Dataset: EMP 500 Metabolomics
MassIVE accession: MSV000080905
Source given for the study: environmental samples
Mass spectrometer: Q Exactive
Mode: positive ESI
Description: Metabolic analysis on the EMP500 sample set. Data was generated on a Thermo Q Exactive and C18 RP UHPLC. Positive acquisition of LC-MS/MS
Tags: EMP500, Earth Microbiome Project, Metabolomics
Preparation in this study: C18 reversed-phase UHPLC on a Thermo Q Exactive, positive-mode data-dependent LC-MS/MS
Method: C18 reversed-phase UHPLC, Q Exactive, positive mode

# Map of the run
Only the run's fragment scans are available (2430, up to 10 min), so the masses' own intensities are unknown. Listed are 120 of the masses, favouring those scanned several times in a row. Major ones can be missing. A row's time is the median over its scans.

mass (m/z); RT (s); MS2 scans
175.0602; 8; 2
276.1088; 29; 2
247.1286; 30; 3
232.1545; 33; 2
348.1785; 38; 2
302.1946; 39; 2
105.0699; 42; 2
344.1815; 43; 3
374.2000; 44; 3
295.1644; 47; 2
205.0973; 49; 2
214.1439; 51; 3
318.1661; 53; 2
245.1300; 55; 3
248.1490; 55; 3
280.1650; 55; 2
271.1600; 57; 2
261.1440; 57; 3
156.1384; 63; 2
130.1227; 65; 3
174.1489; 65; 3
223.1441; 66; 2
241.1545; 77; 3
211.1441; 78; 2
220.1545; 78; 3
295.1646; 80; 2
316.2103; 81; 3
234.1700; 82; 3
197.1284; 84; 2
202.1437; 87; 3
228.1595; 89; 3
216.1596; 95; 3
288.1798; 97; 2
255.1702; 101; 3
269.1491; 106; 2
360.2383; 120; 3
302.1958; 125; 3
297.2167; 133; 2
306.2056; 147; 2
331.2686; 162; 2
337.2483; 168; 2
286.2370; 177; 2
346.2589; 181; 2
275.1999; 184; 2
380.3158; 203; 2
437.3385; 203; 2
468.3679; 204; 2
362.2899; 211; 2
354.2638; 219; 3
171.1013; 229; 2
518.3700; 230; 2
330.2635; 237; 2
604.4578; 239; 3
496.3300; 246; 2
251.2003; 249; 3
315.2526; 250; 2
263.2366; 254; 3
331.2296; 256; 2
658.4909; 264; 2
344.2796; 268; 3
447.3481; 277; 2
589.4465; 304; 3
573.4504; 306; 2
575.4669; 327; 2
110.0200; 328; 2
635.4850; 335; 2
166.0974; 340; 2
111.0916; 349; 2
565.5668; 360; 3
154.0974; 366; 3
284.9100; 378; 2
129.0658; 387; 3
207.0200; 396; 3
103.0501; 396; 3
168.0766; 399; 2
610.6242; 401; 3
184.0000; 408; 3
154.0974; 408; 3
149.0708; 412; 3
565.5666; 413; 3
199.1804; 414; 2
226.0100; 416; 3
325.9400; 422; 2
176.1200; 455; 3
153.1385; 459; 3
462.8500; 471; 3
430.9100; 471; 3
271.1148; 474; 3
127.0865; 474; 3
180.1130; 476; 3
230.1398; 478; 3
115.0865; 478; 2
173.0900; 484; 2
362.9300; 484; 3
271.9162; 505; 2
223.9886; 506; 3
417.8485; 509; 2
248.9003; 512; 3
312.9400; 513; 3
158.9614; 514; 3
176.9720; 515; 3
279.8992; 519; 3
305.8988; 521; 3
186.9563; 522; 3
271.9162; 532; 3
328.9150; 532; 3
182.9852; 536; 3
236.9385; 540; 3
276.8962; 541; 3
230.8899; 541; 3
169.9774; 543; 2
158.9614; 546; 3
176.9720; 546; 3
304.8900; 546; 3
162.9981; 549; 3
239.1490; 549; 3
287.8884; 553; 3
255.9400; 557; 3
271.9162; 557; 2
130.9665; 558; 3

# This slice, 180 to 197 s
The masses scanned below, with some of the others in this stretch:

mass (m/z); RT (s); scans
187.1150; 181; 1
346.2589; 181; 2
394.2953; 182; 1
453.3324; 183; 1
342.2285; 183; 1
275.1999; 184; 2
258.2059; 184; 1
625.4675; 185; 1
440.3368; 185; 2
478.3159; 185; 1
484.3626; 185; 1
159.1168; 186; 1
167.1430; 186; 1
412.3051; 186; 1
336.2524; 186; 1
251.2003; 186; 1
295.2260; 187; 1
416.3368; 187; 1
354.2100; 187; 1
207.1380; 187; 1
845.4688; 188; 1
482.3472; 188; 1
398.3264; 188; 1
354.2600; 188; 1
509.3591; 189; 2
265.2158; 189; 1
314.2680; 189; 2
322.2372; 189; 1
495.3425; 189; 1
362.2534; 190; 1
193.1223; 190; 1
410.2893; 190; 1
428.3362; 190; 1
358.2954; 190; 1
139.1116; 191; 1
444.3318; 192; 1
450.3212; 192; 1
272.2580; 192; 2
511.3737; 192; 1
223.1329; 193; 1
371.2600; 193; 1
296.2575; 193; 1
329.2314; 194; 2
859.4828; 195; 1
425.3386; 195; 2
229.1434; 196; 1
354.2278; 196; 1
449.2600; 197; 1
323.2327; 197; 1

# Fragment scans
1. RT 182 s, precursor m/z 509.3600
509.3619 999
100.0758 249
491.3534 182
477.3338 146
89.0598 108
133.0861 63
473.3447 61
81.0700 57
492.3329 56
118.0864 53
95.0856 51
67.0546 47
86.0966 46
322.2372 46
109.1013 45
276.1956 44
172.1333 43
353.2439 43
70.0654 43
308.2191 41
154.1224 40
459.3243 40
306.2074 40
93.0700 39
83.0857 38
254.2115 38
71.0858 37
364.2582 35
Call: Ion formula probably C28H49N2O6+. Another ion of the same compound would help confirm this.
Assigned peaks: 67.0546 = C5H7+; 70.0654 = C4H8N+; 71.0858 = C5H11+; 81.0700 = C6H9+; 83.0857 = C6H11+; 86.0966 = C5H12N+; 93.0700 = C7H9+; 95.0856 = C7H11+; 100.0758 = C5H10NO+; 109.1013 = C8H13+; 118.0864 = C5H12NO2+; 154.1224 = C9H16NO+; 172.1333 = C9H18NO2+; 254.2115 = C15H28NO2+; 276.1956 = C17H26NO2+; 306.2074 = C18H28NO3+; 322.2372 = C19H32NO3+; 353.2439 = C19H33N2O4+; 459.3243 = C27H43N2O4+; 477.3338 = C27H45N2O5+; 492.3329 = C28H46NO6+; 509.3619 = C28H49N2O6+ precursor

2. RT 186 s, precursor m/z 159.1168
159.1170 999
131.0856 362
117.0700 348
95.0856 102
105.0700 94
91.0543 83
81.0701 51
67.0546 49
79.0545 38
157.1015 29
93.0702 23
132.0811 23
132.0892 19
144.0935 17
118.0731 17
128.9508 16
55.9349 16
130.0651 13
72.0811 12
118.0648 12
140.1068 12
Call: Ion formula C12H15+; adduct and structure open.
Assigned peaks: 67.0546 = C5H7+; 79.0545 = C6H7+; 81.0701 = C6H9+; 91.0543 = C7H7+; 93.0702 = C7H9+; 95.0856 = C7H11+; 105.0700 = C8H9+; 117.0700 = C9H9+; 131.0856 = C10H11+; 159.1170 = C12H15+ precursor

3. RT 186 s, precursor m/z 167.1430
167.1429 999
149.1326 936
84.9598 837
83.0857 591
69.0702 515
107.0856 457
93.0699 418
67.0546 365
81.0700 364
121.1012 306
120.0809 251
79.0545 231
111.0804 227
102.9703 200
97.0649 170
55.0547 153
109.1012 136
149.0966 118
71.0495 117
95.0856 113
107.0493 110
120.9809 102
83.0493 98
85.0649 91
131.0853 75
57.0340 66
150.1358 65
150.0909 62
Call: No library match. No formula scored well. Losses from the precursor: H2O to 149.1326, C4H8 to 111.0804. Low-mass fragments fit 149.1326 C11H17+, 109.1012 C8H13+, 107.0856 C8H11+, 95.0856 C7H11+, 93.0699 C7H9+, 85.0649 C5H9O+, 83.0857 C6H11+, 83.0493 C5H7O+, 81.0700 C6H9+, 79.0545 C6H7+, 71.0495 C4H7O+, 69.0702 C5H9+, 67.0546 C5H7+, 57.0340 C3H5O+, 55.0547 C4H7+.

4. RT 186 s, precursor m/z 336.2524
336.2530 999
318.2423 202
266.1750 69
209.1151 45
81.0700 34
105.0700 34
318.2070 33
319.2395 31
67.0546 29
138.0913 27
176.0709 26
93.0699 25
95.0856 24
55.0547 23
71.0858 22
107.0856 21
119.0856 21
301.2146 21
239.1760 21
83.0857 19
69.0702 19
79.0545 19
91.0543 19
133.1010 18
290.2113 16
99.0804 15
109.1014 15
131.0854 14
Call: Ion formula C20H34NO3+; adduct and structure open.
Assigned peaks: 55.0547 = C4H7+; 67.0546 = C5H7+; 69.0702 = C5H9+; 71.0858 = C5H11+; 79.0545 = C6H7+; 81.0700 = C6H9+; 83.0857 = C6H11+; 91.0543 = C7H7+; 93.0699 = C7H9+; 95.0856 = C7H11+; 99.0804 = C6H11O+; 105.0700 = C8H9+; 107.0856 = C8H11+; 109.1014 = C8H13+; 119.0856 = C9H11+; 131.0854 = C10H11+; 133.1010 = C10H13+; 138.0913 = C8H12NO+; 176.0709 = C10H10NO2+; 266.1750 = C15H24NO3+; 290.2113 = C18H28NO2+; 301.2146 = C20H29O2+; 318.2423 = C20H32NO2+; 336.2530 = C20H34NO3+ precursor

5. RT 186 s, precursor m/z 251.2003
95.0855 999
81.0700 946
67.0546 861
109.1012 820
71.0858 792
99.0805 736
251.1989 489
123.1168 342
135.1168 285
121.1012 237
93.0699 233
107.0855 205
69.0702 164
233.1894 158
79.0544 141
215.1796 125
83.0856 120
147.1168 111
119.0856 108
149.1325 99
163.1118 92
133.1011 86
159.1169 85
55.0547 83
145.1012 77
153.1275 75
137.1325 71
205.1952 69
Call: Ion formula C16H27O2+; adduct and structure open.
Assigned peaks: 55.0547 = C4H7+; 67.0546 = C5H7+; 69.0702 = C5H9+; 71.0858 = C5H11+; 79.0544 = C6H7+; 81.0700 = C6H9+; 83.0856 = C6H11+; 93.0699 = C7H9+; 95.0855 = C7H11+; 99.0805 = C6H11O+; 107.0855 = C8H11+; 109.1012 = C8H13+; 119.0856 = C9H11+; 123.1168 = C9H15+; 133.1011 = C10H13+; 135.1168 = C10H15+; 137.1325 = C10H17+; 147.1168 = C11H15+; 149.1325 = C11H17+; 153.1275 = C10H17O+; 163.1118 = C11H15O+; 205.1952 = C15H25+; 215.1796 = C16H23+; 233.1894 = C16H25O+; 251.1989 = C16H27O2+ precursor

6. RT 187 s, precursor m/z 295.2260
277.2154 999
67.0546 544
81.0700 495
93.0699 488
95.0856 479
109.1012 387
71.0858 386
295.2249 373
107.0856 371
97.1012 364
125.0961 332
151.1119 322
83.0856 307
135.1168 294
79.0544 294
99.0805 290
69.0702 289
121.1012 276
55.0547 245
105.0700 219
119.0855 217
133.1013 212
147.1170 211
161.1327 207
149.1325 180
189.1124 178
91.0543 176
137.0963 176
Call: Ion formula C18H31O3+; adduct and structure open.
Assigned peaks: 55.0547 = C4H7+; 67.0546 = C5H7+; 69.0702 = C5H9+; 71.0858 = C5H11+; 79.0544 = C6H7+; 81.0700 = C6H9+; 83.0856 = C6H11+; 91.0543 = C7H7+; 93.0699 = C7H9+; 95.0856 = C7H11+; 97.1012 = C7H13+; 99.0805 = C6H11O+; 105.0700 = C8H9+; 107.0856 = C8H11+; 109.1012 = C8H13+; 119.0855 = C9H11+; 125.0961 = C8H13O+; 133.1013 = C10H13+; 135.1168 = C10H15+; 137.0963 = C9H13O+; 147.1170 = C11H15+; 149.1325 = C11H17+; 151.1119 = C10H15O+; 161.1327 = C12H17+; 277.2154 = C18H29O2+; 295.2249 = C18H31O3+ precursor

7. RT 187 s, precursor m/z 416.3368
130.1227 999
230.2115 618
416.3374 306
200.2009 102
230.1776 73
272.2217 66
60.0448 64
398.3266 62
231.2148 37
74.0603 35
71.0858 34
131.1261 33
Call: Likely formula C23H45NO5 ([M+H]+, ion C23H46NO5+). A better scan would help confirm this.
Assigned peaks: 60.0448 = C2H6NO+; 130.1227 = C7H16NO+; 200.2009 = C12H26NO+; 230.2115 = C13H28NO2+; 272.2217 = C15H30NO3+; 398.3266 = C23H44NO4+; 416.3374 = C23H46NO5+ precursor

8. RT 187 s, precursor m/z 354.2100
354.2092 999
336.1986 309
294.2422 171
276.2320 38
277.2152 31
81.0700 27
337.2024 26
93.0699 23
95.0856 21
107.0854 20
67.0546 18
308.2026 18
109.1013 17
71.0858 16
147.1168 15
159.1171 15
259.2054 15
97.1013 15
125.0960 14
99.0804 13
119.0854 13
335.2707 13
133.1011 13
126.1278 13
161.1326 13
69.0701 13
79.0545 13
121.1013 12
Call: Ion formula probably C19H32NO3S+.
Assigned peaks: 67.0546 = C5H7+; 69.0701 = C5H9+; 71.0858 = C5H11+; 79.0545 = C6H7+; 81.0700 = C6H9+; 93.0699 = C7H9+; 95.0856 = C7H11+; 97.1013 = C7H13+; 99.0804 = C6H11O+; 107.0854 = C8H11+; 109.1013 = C8H13+; 119.0854 = C9H11+; 125.0960 = C8H13O+; 126.1278 = C8H16N+; 133.1011 = C10H13+; 147.1168 = C11H15+; 159.1171 = C12H15+; 161.1326 = C12H17+; 259.2054 = C18H27O+; 276.2320 = C18H30NO+; 277.2152 = C18H29O2+; 294.2422 = C18H32NO2+; 308.2026 = C18H30NOS+; 336.1986 = C19H30NO2S+; 354.2092 = C19H32NO3S+ precursor

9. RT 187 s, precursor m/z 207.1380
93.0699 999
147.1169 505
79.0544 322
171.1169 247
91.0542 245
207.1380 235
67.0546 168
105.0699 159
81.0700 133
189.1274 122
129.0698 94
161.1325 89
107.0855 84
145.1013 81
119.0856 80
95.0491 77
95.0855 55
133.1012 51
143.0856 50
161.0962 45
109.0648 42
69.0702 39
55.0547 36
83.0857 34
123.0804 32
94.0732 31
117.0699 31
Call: Ion formula C13H19O2+; adduct and structure open.
Assigned peaks: 67.0546 = C5H7+; 79.0544 = C6H7+; 81.0700 = C6H9+; 91.0542 = C7H7+; 93.0699 = C7H9+; 95.0491 = C6H7O+; 95.0855 = C7H11+; 105.0699 = C8H9+; 107.0855 = C8H11+; 109.0648 = C7H9O+; 119.0856 = C9H11+; 129.0698 = C10H9+; 133.1012 = C10H13+; 143.0856 = C11H11+; 145.1013 = C11H13+; 147.1169 = C11H15+; 161.0962 = C11H13O+; 161.1325 = C12H17+; 171.1169 = C13H15+; 189.1274 = C13H17O+; 207.1380 = C13H19O2+ precursor

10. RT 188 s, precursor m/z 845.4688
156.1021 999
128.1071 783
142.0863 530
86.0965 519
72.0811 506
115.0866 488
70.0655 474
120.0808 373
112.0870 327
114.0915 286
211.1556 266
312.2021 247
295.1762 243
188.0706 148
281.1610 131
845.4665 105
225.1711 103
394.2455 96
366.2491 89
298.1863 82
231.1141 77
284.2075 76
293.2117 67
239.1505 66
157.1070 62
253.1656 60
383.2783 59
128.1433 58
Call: [M+H]+ of C43H60N10O8; a weak lead is Malpinin B, CC=C(NC(=O)C(Cc1ccccc1)NC(=O)C(NC(=O)C(CCCNC(=N)N)NC(=O)C(CC(C)C)NC(C)=O)C(C)C)C(=O)NC(Cc1c[nH]c2ccccc12)C(=O)O or something close to it.
Possible structures for C43H60N10O8 [M+H]+ (probability): Malpinin B, CC=C(NC(=O)C(Cc1ccccc1)NC(=O)C(NC(=O)C(CCCNC(=N)N)NC(=O)C(CC(C)C)NC(C)=O)C(C)C)C(=O)NC(Cc1c[nH]c2ccccc12)C(=O)O: 0.30; Malpinin C, CC=C(NC(=O)C(Cc1ccccc1)NC(=O)C(CC(C)C)NC(=O)C(CCCN=C(N)N)NC(=O)C(NC(C)=O)C(C)C)C(=O)NC(Cc1c[nH]c2ccccc12)C(=O)O: 0.22; not listed: 0.48
Assigned peaks: 70.0655 = C4H8N+; 72.0811 = C4H10N+; 86.0965 = C5H12N+; 112.0870 = C5H10N3+; 114.0915 = C6H12NO+; 115.0866 = C5H11N2O+; 120.0808 = C8H10N+; 128.1071 = C7H14NO+; 128.1433 = C8H18N+; 142.0863 = C7H12NO2+; 156.1021 = C8H14NO2+; 188.0706 = C11H10NO2+; 211.1556 = C10H19N4O+; 225.1711 = C11H21N4O+; 231.1141 = C13H15N2O2+; 239.1505 = C11H19N4O2+; 284.2075 = C13H26N5O2+; 293.2117 = C18H29O3+; 845.4665 = C43H61N10O8+ precursor

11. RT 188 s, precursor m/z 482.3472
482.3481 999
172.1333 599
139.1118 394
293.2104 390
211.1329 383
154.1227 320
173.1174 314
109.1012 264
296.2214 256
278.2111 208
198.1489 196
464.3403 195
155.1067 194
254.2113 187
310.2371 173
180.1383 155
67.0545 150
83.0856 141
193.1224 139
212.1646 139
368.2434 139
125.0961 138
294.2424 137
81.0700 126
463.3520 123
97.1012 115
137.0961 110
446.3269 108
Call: Formula only (level 4): C27H47NO6, [M+H]+.
Assigned peaks: 67.0545 = C5H7+; 81.0700 = C6H9+; 83.0856 = C6H11+; 97.1012 = C7H13+; 109.1012 = C8H13+; 125.0961 = C8H13O+; 137.0961 = C9H13O+; 139.1118 = C9H15O+; 154.1227 = C9H16NO+; 155.1067 = C9H15O2+; 172.1333 = C9H18NO2+; 173.1174 = C9H17O3+; 180.1383 = C11H18NO+; 193.1224 = C12H17O2+; 198.1489 = C11H20NO2+; 211.1329 = C12H19O3+; 212.1646 = C12H22NO2+; 254.2113 = C15H28NO2+; 278.2111 = C17H28NO2+; 293.2104 = C18H29O3+; 294.2424 = C18H32NO2+; 296.2214 = C17H30NO3+; 310.2371 = C18H32NO3+; 368.2434 = C20H34NO5+; 446.3269 = C27H44NO4+; 482.3481 = C27H48NO6+ precursor

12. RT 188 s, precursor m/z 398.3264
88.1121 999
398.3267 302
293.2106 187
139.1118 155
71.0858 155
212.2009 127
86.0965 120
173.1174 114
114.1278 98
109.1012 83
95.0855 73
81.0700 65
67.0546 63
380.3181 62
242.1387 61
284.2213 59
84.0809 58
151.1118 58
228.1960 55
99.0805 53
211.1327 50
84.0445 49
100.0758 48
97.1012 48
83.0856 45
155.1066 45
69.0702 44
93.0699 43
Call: Elutes with scan 7, and the two masses fit one molecule, C23H45NO5, as [M+H]+ there and [M+H-H2O]+ here. That would make the ion C23H44NO4+.
Assigned peaks: 67.0546 = C5H7+; 69.0702 = C5H9+; 71.0858 = C5H11+; 81.0700 = C6H9+; 83.0856 = C6H11+; 84.0445 = C4H6NO+; 84.0809 = C5H10N+; 86.0965 = C5H12N+; 88.1121 = C5H14N+; 93.0699 = C7H9+; 95.0855 = C7H11+; 97.1012 = C7H13+; 99.0805 = C6H11O+; 100.0758 = C5H10NO+; 109.1012 = C8H13+; 114.1278 = C7H16N+; 139.1118 = C9H15O+; 151.1118 = C10H15O+; 155.1066 = C9H15O2+; 173.1174 = C9H17O3+; 211.1327 = C12H19O3+; 212.2009 = C13H26NO+; 228.1960 = C13H26NO2+; 242.1387 = C12H20NO4+; 284.2213 = C16H30NO3+; 380.3181 = C23H42NO3+; 398.3267 = C23H44NO4+ precursor

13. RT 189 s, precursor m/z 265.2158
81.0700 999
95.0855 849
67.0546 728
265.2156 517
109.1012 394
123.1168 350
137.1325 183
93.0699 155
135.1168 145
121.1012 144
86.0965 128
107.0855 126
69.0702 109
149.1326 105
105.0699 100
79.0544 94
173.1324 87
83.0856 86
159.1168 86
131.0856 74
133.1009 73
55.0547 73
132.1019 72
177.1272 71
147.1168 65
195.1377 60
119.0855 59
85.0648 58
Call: C17H30O3, seen as [M+H-H2O]+: FA 17:2;O. The places of the oxygens and of any double bond are not determined. Compound class: fatty acid.
Assigned peaks: 55.0547 = C4H7+; 67.0546 = C5H7+; 69.0702 = C5H9+; 79.0544 = C6H7+; 81.0700 = C6H9+; 83.0856 = C6H11+; 85.0648 = C5H9O+; 93.0699 = C7H9+; 95.0855 = C7H11+; 105.0699 = C8H9+; 107.0855 = C8H11+; 109.1012 = C8H13+; 119.0855 = C9H11+; 123.1168 = C9H15+; 131.0856 = C10H11+; 133.1009 = C10H13+; 135.1168 = C10H15+; 137.1325 = C10H17+; 147.1168 = C11H15+; 149.1326 = C11H17+; 177.1272 = C12H17O+; 195.1377 = C12H19O2+; 265.2156 = C17H29O2+ precursor

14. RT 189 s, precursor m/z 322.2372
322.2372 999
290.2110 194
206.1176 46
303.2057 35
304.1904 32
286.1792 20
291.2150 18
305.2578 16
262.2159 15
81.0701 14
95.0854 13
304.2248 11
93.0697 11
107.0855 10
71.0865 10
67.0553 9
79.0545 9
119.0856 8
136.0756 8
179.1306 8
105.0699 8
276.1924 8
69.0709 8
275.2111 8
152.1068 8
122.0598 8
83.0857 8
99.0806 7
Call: Likely formula C19H31NO3 ([M+H]+, ion C19H32NO3+).
Assigned peaks: 79.0545 = C6H7+; 81.0701 = C6H9+; 93.0697 = C7H9+; 95.0854 = C7H11+; 105.0699 = C8H9+; 107.0855 = C8H11+; 119.0856 = C9H11+; 136.0756 = C8H10NO+; 206.1176 = C12H16NO2+; 262.2159 = C17H28NO+; 290.2110 = C18H28NO2+; 322.2372 = C19H32NO3+ precursor

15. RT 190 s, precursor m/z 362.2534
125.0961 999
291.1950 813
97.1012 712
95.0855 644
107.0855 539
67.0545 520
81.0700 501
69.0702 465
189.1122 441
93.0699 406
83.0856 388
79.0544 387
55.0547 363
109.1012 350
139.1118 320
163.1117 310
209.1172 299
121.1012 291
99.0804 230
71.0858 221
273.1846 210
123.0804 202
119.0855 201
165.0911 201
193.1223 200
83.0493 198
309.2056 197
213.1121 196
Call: Likely formula C18H32O6 ([M+NH4]+, ion C18H36NO6+).
Assigned peaks: 55.0547 = C4H7+; 67.0545 = C5H7+; 69.0702 = C5H9+; 71.0858 = C5H11+; 79.0544 = C6H7+; 81.0700 = C6H9+; 83.0493 = C5H7O+; 83.0856 = C6H11+; 93.0699 = C7H9+; 95.0855 = C7H11+; 97.1012 = C7H13+; 99.0804 = C6H11O+; 107.0855 = C8H11+; 109.1012 = C8H13+; 119.0855 = C9H11+; 123.0804 = C8H11O+; 125.0961 = C8H13O+; 139.1118 = C9H15O+; 163.1117 = C11H15O+; 165.0911 = C10H13O2+; 189.1122 = C9H17O4+; 193.1223 = C12H17O2+; 273.1846 = C18H25O2+; 291.1950 = C18H27O3+; 309.2056 = C18H29O4+

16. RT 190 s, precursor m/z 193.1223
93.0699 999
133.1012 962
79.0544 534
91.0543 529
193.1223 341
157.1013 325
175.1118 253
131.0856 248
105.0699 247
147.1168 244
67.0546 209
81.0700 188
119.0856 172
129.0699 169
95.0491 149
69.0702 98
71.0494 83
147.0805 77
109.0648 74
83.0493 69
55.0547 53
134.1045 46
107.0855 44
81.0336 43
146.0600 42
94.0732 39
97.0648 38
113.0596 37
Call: Ion formula C12H17O2+; adduct and structure open.
Assigned peaks: 55.0547 = C4H7+; 67.0546 = C5H7+; 69.0702 = C5H9+; 71.0494 = C4H7O+; 79.0544 = C6H7+; 81.0336 = C5H5O+; 81.0700 = C6H9+; 83.0493 = C5H7O+; 91.0543 = C7H7+; 93.0699 = C7H9+; 95.0491 = C6H7O+; 105.0699 = C8H9+; 107.0855 = C8H11+; 109.0648 = C7H9O+; 119.0856 = C9H11+; 129.0699 = C10H9+; 131.0856 = C10H11+; 133.1012 = C10H13+; 147.0805 = C10H11O+; 147.1168 = C11H15+; 157.1013 = C12H13+; 175.1118 = C12H15O+; 193.1223 = C12H17O2+ precursor

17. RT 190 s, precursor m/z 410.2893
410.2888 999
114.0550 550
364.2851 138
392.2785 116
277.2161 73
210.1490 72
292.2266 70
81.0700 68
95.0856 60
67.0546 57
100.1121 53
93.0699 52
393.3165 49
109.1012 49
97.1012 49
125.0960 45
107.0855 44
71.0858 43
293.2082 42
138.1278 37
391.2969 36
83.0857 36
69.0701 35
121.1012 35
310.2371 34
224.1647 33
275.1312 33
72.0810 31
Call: Likely formula C23H39NO5 ([M+H]+, ion C23H40NO5+).
Assigned peaks: 67.0546 = C5H7+; 69.0701 = C5H9+; 71.0858 = C5H11+; 72.0810 = C4H10N+; 81.0700 = C6H9+; 83.0857 = C6H11+; 93.0699 = C7H9+; 95.0856 = C7H11+; 97.1012 = C7H13+; 100.1121 = C6H14N+; 107.0855 = C8H11+; 109.1012 = C8H13+; 114.0550 = C5H8NO2+; 125.0960 = C8H13O+; 138.1278 = C9H16N+; 210.1490 = C12H20NO2+; 224.1647 = C13H22NO2+; 277.2161 = C18H29O2+; 292.2266 = C18H30NO2+; 310.2371 = C18H32NO3+; 364.2851 = C22H38NO3+; 392.2785 = C23H38NO4+; 410.2888 = C23H40NO5+ precursor

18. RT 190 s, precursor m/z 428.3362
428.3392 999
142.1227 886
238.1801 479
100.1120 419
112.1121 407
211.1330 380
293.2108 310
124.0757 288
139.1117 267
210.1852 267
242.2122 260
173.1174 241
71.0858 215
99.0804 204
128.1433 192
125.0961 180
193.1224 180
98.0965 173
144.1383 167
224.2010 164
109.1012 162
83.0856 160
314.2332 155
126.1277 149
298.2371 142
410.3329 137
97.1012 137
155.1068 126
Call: Ion formula probably C24H46NO5+.
Assigned peaks: 71.0858 = C5H11+; 83.0856 = C6H11+; 97.1012 = C7H13+; 98.0965 = C6H12N+; 99.0804 = C6H11O+; 100.1120 = C6H14N+; 109.1012 = C8H13+; 112.1121 = C7H14N+; 124.0757 = C7H10NO+; 125.0961 = C8H13O+; 126.1277 = C8H16N+; 128.1433 = C8H18N+; 139.1117 = C9H15O+; 142.1227 = C8H16NO+; 144.1383 = C8H18NO+; 155.1068 = C9H15O2+; 173.1174 = C9H17O3+; 193.1224 = C12H17O2+; 210.1852 = C13H24NO+; 211.1330 = C12H19O3+; 224.2010 = C14H26NO+; 238.1801 = C14H24NO2+; 242.2122 = C14H28NO2+; 298.2371 = C17H32NO3+; 314.2332 = C17H32NO4+; 428.3392 = C24H46NO5+ precursor

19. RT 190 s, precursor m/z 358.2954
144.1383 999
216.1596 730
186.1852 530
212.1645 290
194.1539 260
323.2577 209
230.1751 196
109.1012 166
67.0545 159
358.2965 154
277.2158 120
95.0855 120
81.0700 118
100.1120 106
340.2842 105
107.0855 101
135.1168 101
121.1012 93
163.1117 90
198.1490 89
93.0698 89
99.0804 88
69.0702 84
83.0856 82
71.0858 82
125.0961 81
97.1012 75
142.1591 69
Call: Ion formula C20H40NO4+; adduct and structure open.
Assigned peaks: 67.0545 = C5H7+; 69.0702 = C5H9+; 71.0858 = C5H11+; 81.0700 = C6H9+; 83.0856 = C6H11+; 93.0698 = C7H9+; 95.0855 = C7H11+; 97.1012 = C7H13+; 99.0804 = C6H11O+; 107.0855 = C8H11+; 109.1012 = C8H13+; 125.0961 = C8H13O+; 135.1168 = C10H15+; 163.1117 = C11H15O+; 186.1852 = C11H24NO+; 194.1539 = C12H20NO+; 198.1490 = C11H20NO2+; 212.1645 = C12H22NO2+; 216.1596 = C11H22NO3+; 230.1751 = C12H24NO3+; 277.2158 = C18H29O2+; 323.2577 = C20H35O3+; 340.2842 = C20H38NO3+; 358.2965 = C20H40NO4+ precursor

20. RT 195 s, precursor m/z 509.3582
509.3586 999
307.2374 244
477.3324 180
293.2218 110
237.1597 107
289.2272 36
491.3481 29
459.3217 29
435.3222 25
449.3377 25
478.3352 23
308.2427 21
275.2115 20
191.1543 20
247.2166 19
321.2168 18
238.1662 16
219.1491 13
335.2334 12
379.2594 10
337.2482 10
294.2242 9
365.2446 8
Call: Ion formula probably C28H49N2O6+.
Assigned peaks: 191.1543 = C12H19N2+; 219.1491 = C13H19N2O+; 237.1597 = C13H21N2O2+; 238.1662 = C10H24NO5+; 247.2166 = C16H27N2+; 275.2115 = C17H27N2O+; 289.2272 = C18H29N2O+; 293.2218 = C17H29N2O2+; 307.2374 = C18H31N2O2+; 321.2168 = C18H29N2O3+; 335.2334 = C19H31N2O3+; 337.2482 = C19H33N2O3+; 379.2594 = C21H35N2O4+; 435.3222 = C25H43N2O4+; 449.3377 = C26H45N2O4+; 459.3217 = C27H43N2O4+; 477.3324 = C27H45N2O5+; 491.3481 = C28H47N2O5+; 509.3586 = C28H49N2O6+ precursor

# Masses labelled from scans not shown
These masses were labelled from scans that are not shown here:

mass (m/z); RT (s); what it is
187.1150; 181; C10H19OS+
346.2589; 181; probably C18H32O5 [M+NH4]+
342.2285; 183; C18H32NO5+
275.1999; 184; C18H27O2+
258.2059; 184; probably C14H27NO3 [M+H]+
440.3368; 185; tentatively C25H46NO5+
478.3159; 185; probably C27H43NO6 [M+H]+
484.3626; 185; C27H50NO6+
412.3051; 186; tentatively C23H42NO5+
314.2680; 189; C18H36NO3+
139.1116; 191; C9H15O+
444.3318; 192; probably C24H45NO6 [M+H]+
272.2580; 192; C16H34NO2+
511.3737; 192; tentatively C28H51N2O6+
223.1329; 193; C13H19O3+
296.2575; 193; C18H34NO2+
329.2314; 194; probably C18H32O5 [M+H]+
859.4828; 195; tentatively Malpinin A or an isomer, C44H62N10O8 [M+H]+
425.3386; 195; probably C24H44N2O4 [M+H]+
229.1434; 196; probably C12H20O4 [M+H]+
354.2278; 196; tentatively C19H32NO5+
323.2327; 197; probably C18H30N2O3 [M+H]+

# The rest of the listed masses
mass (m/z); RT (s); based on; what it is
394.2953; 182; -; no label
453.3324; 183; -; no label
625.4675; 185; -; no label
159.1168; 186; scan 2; C12H15+
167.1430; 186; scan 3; no label
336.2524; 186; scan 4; C20H34NO3+
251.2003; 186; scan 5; C16H27O2+
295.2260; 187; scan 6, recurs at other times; C18H31O3+ (perhaps background, or a peak's tail)
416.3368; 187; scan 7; probably C23H45NO5 [M+H]+
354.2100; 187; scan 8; tentatively C19H32NO3S+
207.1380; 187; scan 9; C13H19O2+
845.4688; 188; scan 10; tentatively Malpinin B or an isomer, C43H60N10O8 [M+H]+
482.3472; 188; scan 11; probably C27H47NO6 [M+H]+
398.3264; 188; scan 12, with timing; probably [M+H-H2O]+ of the molecule that gives 416.3368 (C23H45NO5)
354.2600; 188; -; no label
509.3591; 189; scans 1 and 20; tentatively C28H49N2O6+
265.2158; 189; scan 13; putatively FA 17:2;O, C17H30O3 [M+H-H2O]+
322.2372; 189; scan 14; probably C19H31NO3 [M+H]+
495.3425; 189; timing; probably [M+NH4]+ of the molecule that gives 478.3159 (C27H43NO6)
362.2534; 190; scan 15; probably C18H32O6 [M+NH4]+
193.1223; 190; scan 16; C12H17O2+
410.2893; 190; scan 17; probably C23H39NO5 [M+H]+
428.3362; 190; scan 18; tentatively C24H46NO5+
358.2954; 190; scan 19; C20H40NO4+
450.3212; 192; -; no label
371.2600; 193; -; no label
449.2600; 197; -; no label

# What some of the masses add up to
- At 185 s, 2 masses probably come from one molecule, C27H43NO6: 478.3159 [M+H]+ and 495.3425 [M+NH4]+.
- At 187 s, 2 masses probably come from one molecule, C23H45NO5: 416.3368 [M+H]+ and 398.3264 [M+H-H2O]+.